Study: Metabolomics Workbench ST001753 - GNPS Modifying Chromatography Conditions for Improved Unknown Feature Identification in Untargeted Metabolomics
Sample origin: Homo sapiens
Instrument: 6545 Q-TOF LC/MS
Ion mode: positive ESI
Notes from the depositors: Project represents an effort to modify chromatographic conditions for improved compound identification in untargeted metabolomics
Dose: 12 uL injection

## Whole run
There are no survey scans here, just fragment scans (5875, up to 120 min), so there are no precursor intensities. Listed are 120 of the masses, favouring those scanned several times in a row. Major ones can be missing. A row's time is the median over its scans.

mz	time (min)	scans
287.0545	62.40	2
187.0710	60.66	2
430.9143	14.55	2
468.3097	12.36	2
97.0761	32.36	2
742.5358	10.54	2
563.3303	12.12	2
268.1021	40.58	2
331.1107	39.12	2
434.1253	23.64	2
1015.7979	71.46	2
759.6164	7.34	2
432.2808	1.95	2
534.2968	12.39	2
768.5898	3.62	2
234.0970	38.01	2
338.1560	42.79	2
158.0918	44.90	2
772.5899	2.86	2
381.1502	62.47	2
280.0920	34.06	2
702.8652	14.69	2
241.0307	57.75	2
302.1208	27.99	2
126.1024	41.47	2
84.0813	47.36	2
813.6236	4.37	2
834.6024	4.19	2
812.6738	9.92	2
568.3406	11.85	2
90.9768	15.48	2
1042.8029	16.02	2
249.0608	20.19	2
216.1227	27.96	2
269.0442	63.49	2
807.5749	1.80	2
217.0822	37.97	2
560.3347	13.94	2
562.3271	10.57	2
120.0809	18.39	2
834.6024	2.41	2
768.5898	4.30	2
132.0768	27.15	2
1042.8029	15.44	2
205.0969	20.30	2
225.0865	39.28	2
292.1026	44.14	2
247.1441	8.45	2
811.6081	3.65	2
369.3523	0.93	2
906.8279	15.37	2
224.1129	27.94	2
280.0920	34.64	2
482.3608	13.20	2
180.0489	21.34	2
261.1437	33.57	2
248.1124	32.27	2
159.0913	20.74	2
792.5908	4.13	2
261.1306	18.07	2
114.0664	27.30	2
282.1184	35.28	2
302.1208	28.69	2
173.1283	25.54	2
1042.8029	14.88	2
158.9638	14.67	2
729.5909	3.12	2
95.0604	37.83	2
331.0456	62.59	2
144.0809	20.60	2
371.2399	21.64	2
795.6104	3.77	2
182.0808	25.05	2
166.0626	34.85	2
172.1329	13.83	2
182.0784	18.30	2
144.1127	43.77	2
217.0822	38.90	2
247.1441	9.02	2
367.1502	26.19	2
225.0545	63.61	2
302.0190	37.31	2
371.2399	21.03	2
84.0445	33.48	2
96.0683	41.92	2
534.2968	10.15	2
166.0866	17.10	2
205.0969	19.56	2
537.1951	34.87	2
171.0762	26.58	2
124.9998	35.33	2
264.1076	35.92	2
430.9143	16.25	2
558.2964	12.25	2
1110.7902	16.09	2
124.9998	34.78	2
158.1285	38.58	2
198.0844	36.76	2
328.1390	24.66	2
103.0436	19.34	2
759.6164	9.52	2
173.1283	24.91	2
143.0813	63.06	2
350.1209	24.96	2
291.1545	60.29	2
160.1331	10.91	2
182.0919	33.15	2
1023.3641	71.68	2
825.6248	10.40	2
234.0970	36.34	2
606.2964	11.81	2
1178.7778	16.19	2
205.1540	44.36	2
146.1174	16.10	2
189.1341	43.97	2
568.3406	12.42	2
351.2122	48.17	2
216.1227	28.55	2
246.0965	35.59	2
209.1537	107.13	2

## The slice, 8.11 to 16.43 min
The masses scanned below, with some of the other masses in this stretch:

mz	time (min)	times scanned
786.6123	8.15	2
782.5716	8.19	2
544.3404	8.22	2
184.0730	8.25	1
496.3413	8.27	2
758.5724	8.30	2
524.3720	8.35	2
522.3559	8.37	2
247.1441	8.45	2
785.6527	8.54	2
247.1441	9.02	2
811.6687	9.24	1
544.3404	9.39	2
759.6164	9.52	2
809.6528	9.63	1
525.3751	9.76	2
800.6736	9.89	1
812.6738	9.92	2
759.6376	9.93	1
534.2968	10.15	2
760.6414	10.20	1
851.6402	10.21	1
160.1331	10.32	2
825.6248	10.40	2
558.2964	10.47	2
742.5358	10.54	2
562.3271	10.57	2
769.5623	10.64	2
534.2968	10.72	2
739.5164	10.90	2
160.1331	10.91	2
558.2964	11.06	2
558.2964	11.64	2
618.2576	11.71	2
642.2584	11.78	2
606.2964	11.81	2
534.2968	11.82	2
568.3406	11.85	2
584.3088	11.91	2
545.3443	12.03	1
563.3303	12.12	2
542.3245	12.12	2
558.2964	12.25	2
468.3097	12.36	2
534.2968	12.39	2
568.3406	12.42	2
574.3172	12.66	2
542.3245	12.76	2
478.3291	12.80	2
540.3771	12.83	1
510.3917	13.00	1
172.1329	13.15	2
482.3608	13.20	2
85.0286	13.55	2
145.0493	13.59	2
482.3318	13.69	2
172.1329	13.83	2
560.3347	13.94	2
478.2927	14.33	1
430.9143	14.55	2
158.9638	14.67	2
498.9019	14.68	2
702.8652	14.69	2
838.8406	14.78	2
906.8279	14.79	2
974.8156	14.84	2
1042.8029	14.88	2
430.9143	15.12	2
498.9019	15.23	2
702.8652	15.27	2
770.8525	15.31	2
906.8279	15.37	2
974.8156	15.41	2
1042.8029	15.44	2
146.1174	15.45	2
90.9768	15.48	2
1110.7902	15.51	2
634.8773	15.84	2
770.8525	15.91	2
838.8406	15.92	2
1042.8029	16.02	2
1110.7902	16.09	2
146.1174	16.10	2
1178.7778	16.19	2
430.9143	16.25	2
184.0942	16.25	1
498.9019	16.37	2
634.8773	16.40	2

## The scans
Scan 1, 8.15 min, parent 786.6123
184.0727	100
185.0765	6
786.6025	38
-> Tentatively the lipid SM 38:4;O3 (C43H81N2O7P, [M+NH4]+). This scan alone may not settle the call.
Assigned peaks: m/z 184.0727 C5H15NO4P+; m/z 786.6025 C43H85N3O7P+ (precursor)

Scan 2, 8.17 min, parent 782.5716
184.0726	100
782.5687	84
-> C44H81NO8P+; most likely C44H80NO8P as [M+H]+. No structure assigned. Likely class: Glycerophospholipids.
Assigned peaks: m/z 184.0726 C5H15NO4P+; m/z 782.5687 C44H81NO8P+ (precursor)

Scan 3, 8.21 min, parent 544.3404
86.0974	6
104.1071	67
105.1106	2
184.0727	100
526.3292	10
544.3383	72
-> lysophosphatidylcholine; LPC 20:4; C28H50NO7P; [M+H]+. The chain is known only by its carbons and double bonds.
Assigned peaks: m/z 104.1071 C5H14NO+; m/z 184.0727 C5H15NO4P+; m/z 526.3292 C28H49NO6P+ loss of H2O; m/z 544.3383 C28H51NO7P+ (precursor)

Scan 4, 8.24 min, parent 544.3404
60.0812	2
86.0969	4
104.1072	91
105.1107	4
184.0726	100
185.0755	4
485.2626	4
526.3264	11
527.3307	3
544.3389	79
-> Tentatively the lipid LPC 20:4 (C28H50NO7P, [M+H]+).
Assigned peaks: m/z 86.0969 C5H12N+; m/z 104.1072 C5H14NO+; m/z 184.0726 C5H15NO4P+; m/z 526.3264 C28H49NO6P+ loss of H2O; m/z 544.3389 C28H51NO7P+ (precursor)

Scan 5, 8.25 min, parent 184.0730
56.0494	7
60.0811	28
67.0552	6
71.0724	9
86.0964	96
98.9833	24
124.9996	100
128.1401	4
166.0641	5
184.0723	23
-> Ion formula C5H15NO4P+; adduct and structure open. Possibly formed in the source.
Assigned peaks: m/z 56.0494 C3H6N+; m/z 60.0811 C3H10N+ loss of C2H5O4P; m/z 86.0964 C5H12N+ loss of H3PO4; m/z 98.9833 H4O4P+ loss of C5H11N; m/z 124.9996 C2H6O4P+ loss of C3H9N; m/z 184.0723 C5H15NO4P+ (precursor)

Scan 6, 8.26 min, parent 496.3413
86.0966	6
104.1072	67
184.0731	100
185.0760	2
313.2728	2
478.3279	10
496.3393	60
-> lysophosphatidylcholine; LPC 16:0; C24H50NO7P; [M+H]+.
Assigned peaks: m/z 86.0966 C5H12N+; m/z 104.1072 C5H14NO+; m/z 184.0731 C5H15NO4P+; m/z 478.3279 C24H49NO6P+ loss of H2O; m/z 496.3393 C24H51NO7P+ (precursor)

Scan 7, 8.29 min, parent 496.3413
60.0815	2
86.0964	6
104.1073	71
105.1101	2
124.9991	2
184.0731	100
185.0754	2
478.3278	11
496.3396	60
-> [M+H]+ of LPC 16:0, C24H50NO7P (rule-based lipid annotation).
Assigned peaks: m/z 86.0964 C5H12N+; m/z 104.1073 C5H14NO+; m/z 184.0731 C5H15NO4P+; m/z 478.3278 C24H49NO6P+ loss of H2O; m/z 496.3396 C24H51NO7P+ (precursor)

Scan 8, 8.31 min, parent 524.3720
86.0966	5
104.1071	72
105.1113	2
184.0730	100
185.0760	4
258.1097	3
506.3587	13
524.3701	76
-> [M+H]+ of LPC 18:0, C26H54NO7P (rule-based lipid annotation).
Assigned peaks: m/z 86.0966 C5H12N+; m/z 104.1071 C5H14NO+; m/z 184.0730 C5H15NO4P+; m/z 506.3587 C26H53NO6P+ loss of H2O; m/z 524.3701 C26H55NO7P+ (precursor)

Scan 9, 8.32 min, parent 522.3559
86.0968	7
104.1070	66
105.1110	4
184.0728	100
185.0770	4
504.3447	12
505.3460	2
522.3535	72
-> Fragments are those of a lysophosphatidylcholine. Mass fits LPC 18:1, C26H52NO7P, as [M+H]+.
Assigned peaks: m/z 86.0968 C5H12N+; m/z 104.1070 C5H14NO+; m/z 184.0728 C5H15NO4P+; m/z 504.3447 C26H51NO6P+ loss of H2O; m/z 522.3535 C26H53NO7P+ (precursor)

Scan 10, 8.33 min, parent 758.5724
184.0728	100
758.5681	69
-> C42H81NO8P+; most likely C42H80NO8P as [M+H]+. No structure assigned. Likely class: Glycerophospholipids.
Assigned peaks: m/z 184.0728 C5H15NO4P+; m/z 758.5681 C42H81NO8P+ (precursor)

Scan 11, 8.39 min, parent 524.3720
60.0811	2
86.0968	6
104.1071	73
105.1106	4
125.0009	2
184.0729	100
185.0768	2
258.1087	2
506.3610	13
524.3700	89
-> [M+H]+ of LPC 18:0, C26H54NO7P (rule-based lipid annotation).
Assigned peaks: m/z 86.0968 C5H12N+; m/z 104.1071 C5H14NO+; m/z 184.0729 C5H15NO4P+; m/z 506.3610 C26H53NO6P+ loss of H2O; m/z 524.3700 C26H55NO7P+ (precursor)

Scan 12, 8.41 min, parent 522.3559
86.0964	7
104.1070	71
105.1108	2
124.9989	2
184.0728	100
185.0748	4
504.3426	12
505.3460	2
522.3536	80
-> Lipid: LPC 18:1 (C26H52NO7P, [M+H]+).
Assigned peaks: m/z 86.0964 C5H12N+; m/z 104.1070 C5H14NO+; m/z 184.0728 C5H15NO4P+; m/z 504.3426 C26H51NO6P+ loss of H2O; m/z 522.3536 C26H53NO7P+ (precursor)

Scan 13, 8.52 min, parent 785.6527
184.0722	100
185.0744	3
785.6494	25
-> Likely the lipid SM 40:2;O2 (C45H89N2O6P, [M+H]+).
Assigned peaks: m/z 184.0722 C5H15NO4P+; m/z 785.6494 C45H90N2O6P+ (precursor)

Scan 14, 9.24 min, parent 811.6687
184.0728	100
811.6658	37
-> Tentatively the lipid SM 42:3;O2 (C47H91N2O6P, [M+H]+).
Assigned peaks: m/z 184.0728 C5H15NO4P+; m/z 811.6658 C47H92N2O6P+ (precursor)

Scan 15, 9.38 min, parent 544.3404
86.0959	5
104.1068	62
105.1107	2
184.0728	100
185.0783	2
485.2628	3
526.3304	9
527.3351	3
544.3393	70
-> Tentatively the lipid LPC 20:4 (C28H50NO7P, [M+H]+).
Assigned peaks: m/z 86.0959 C5H12N+; m/z 104.1068 C5H14NO+; m/z 184.0728 C5H15NO4P+; m/z 526.3304 C28H49NO6P+ loss of H2O; m/z 544.3393 C28H51NO7P+ (precursor)

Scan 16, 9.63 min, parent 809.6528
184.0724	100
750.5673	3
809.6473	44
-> Likely the lipid SM 42:4;O2 (C47H89N2O6P, [M+H]+).
Assigned peaks: m/z 184.0724 C5H15NO4P+; m/z 809.6473 C47H90N2O6P+ (precursor)

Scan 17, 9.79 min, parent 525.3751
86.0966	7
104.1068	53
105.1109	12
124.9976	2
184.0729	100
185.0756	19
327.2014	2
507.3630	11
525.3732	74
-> Ion formula C26H55NO7P+; adduct and structure open. Likely class: Glycerophospholipids. The selected precursor is its M+1 isotope peak.

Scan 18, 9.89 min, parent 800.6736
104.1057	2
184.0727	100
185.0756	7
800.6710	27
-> Likely the lipid SM 41:2;O2 (C46H91N2O6P, [M+H]+). The selected precursor is its M+1 isotope peak.

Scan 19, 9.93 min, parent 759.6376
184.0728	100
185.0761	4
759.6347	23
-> C43H88N2O6P+; most likely C43H87N2O6P as [M+H]+. No structure assigned. Likely class: Sphingolipids.
Assigned peaks: m/z 184.0728 C5H15NO4P+; m/z 759.6347 C43H88N2O6P+ (precursor)

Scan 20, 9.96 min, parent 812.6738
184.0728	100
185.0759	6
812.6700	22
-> Likely the lipid SM 42:3;O2 (C47H91N2O6P, [M+H]+). The selected precursor is its M+1 isotope peak.

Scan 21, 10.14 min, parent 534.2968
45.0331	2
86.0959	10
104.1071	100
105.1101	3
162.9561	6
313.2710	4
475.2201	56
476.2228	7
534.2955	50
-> Likely the lipid LPC 16:0 (C24H50NO7P, [M+K]+).
Assigned peaks: m/z 86.0959 C5H12N+; m/z 104.1071 C5H14NO+; m/z 162.9561 C2H5KO4P+; m/z 475.2201 C21H41KO7P+ loss of C3H9N; m/z 534.2955 C24H50KNO7P+ (precursor)

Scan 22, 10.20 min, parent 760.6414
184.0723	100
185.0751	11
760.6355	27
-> Lipid SM 38:1;O2 (C43H87N2O6P, [M+H]+); chains and positions are not fixed. The selected precursor is its M+1 isotope peak.

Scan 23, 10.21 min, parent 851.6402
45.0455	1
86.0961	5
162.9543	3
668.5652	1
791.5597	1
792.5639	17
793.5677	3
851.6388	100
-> Precursor loses C3H9N to 792.5639. Low-mass fragments fit 86.0961 C5H12N+.

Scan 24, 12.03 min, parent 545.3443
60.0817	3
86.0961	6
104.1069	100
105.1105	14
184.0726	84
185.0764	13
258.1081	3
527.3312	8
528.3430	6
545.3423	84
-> Tentatively the lipid LPC 20:4 (C28H50NO7P, [M+H]+). The selected precursor is its M+1 isotope peak.

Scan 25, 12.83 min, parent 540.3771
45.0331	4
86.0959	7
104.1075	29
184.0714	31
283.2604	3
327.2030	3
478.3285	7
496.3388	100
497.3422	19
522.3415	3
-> Low-mass fragments fit 104.1075 C5H14NO+, 86.0959 C5H12N+.

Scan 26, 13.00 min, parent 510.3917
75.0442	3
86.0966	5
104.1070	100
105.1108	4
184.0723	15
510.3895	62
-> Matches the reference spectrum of LPC O-18:0: C26H56NO6P, ion [M+H]+. Belongs to ether lysophosphatidylcholine.
Assigned peaks: m/z 75.0442 C3H7O2+; m/z 86.0966 C5H12N+; m/z 104.1070 C5H14NO+; m/z 184.0723 C5H15NO4P+; m/z 510.3895 C26H57NO6P+ (precursor)

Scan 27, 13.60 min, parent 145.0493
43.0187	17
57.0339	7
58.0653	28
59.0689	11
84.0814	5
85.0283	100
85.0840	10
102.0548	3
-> Precursor loses C2H4O2 to 85.0283. Low-mass fragments fit 85.0283 C4H5O2+, 57.0339 C3H5O+.

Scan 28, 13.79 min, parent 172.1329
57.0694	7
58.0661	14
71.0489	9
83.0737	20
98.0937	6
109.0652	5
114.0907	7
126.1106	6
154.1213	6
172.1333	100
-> Ion formula C9H18NO2+; adduct and structure open.
Assigned peaks: m/z 57.0694 C4H9+ loss of C5H9NO2; m/z 71.0489 C4H7O+ loss of C5H11NO; m/z 109.0652 C7H9O+; m/z 114.0907 C6H12NO+ loss of C3H6O; m/z 172.1333 C9H18NO2+ (precursor)

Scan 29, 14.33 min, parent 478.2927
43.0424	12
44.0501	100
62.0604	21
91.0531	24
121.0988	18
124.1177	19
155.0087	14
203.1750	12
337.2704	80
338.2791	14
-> Ion formula C23H45NO7P+; adduct and structure open. This scan alone may not settle the call.

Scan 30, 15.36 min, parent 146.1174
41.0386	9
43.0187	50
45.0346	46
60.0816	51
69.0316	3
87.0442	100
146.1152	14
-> [M]+, C7H16NO2, C[N+](C)(C)CCCC(=O)O, Deoxycarnitine [level 2]. Class: Lipids and lipid-like molecules > Fatty Acyls.
Assigned peaks: m/z 41.0386 C3H5+ loss of C4H11NO2; m/z 43.0187 C2H3O+ loss of C5H13NO; m/z 60.0816 C3H10N+ protonated trimethylamine; m/z 87.0442 C4H7O2+ (piece *CCCC(=O)O)

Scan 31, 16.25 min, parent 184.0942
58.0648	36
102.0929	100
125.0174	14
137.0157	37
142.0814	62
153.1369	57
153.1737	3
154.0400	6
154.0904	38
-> Ion formula C7H15NNaO3+; adduct and structure open. This scan alone may not settle the call. Some main peaks are unassigned, so the spectrum may be mixed.

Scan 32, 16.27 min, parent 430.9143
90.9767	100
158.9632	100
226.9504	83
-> Likely salt cluster ion.

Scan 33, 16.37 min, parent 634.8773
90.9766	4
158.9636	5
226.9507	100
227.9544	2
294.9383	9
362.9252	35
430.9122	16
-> Likely salt cluster ion.

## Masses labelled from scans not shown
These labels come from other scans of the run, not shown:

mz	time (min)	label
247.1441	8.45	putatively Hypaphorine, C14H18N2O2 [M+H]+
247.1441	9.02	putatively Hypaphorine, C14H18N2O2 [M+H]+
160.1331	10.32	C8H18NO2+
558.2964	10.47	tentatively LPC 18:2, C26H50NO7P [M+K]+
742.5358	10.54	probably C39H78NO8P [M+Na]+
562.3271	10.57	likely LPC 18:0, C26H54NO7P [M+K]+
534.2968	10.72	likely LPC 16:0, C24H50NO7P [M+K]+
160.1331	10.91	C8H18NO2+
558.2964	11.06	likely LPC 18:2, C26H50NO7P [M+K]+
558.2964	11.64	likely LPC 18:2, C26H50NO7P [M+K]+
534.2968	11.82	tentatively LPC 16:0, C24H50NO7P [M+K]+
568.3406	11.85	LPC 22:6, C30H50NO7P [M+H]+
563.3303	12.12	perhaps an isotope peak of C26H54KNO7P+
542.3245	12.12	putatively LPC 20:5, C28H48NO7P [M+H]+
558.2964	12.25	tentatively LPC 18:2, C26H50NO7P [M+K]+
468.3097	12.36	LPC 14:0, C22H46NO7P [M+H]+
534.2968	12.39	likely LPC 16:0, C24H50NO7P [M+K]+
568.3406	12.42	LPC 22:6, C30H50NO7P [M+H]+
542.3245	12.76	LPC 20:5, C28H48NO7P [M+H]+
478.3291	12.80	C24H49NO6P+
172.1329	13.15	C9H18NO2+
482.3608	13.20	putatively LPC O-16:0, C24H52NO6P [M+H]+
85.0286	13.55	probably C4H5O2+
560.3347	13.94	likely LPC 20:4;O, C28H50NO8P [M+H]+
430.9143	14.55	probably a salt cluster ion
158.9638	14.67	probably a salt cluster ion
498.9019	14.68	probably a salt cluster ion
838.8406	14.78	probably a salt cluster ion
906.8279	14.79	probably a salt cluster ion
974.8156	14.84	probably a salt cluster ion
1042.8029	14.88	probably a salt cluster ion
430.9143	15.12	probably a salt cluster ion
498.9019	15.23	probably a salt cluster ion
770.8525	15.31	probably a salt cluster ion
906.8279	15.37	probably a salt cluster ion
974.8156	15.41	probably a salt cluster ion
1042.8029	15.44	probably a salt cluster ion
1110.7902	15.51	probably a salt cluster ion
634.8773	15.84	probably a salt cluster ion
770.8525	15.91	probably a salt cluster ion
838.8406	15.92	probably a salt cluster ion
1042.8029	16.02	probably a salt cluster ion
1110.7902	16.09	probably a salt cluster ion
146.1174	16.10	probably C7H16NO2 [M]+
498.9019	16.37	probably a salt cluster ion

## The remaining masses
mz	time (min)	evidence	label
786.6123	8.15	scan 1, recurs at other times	tentatively SM 38:4;O3, C43H81N2O7P [M+NH4]+ (perhaps background, or a peak's tail)
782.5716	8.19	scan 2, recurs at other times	probably C44H80NO8P [M+H]+ (perhaps background, or a peak's tail)
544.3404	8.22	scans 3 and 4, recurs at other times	LPC 20:4, C28H50NO7P [M+H]+ (perhaps background, or a peak's tail)
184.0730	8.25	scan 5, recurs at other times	C5H15NO4P+ (perhaps background, or a peak's tail)
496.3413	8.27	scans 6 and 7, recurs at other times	LPC 16:0, C24H50NO7P [M+H]+ (perhaps background, or a peak's tail)
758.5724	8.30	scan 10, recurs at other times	probably C42H80NO8P [M+H]+ (perhaps background, or a peak's tail)
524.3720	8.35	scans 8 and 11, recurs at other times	LPC 18:0, C26H54NO7P [M+H]+ (perhaps background, or a peak's tail)
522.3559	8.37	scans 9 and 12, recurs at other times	LPC 18:1, C26H52NO7P [M+H]+ (perhaps background, or a peak's tail)
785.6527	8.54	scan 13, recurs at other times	likely SM 40:2;O2, C45H89N2O6P [M+H]+ (perhaps background, or a peak's tail)
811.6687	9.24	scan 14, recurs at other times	tentatively SM 42:3;O2, C47H91N2O6P [M+H]+ (perhaps background, or a peak's tail)
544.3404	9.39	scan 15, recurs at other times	tentatively LPC 20:4, C28H50NO7P [M+H]+ (perhaps background, or a peak's tail)
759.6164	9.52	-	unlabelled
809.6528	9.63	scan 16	likely SM 42:4;O2, C47H89N2O6P [M+H]+
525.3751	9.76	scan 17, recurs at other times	perhaps an isotope peak of C26H55NO7P+ (perhaps background, or a peak's tail)
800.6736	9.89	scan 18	perhaps an isotope peak of C46H92N2O6P+
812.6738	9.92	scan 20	perhaps an isotope peak of C47H92N2O6P+
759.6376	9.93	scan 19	probably C43H87N2O6P [M+H]+
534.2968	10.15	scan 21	likely LPC 16:0, C24H50NO7P [M+K]+
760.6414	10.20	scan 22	perhaps an isotope peak of C43H88N2O6P+
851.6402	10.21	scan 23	unlabelled
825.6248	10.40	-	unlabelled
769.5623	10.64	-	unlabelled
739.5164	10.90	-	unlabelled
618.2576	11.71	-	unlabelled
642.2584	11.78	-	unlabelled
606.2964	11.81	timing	probably [M+K]+ of the molecule that gives 568.3406 (LPC 22:6)
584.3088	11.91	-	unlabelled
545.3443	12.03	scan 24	perhaps an isotope peak of C28H51NO7P+
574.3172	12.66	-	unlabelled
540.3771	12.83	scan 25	unlabelled
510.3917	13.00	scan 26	putatively LPC O-18:0, C26H56NO6P [M+H]+
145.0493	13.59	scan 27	unlabelled
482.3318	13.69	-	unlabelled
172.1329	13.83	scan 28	C9H18NO2+
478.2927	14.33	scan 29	probably C23H45NO7P+
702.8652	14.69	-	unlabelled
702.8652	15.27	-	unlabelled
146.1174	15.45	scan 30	putatively Deoxycarnitine, C7H16NO2 [M]+
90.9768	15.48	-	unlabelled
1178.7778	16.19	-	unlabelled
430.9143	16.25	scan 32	probably a salt cluster ion
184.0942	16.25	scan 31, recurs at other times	probably C7H15NNaO3+ (the spectrum may be mixed) (perhaps background, or a peak's tail)
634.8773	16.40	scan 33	probably a salt cluster ion

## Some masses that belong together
- At 11.85 min, 2 masses probably come from one molecule, LPC 22:6 (C30H50NO7P): 568.3406 [M+H]+ and 606.2964 [M+K]+.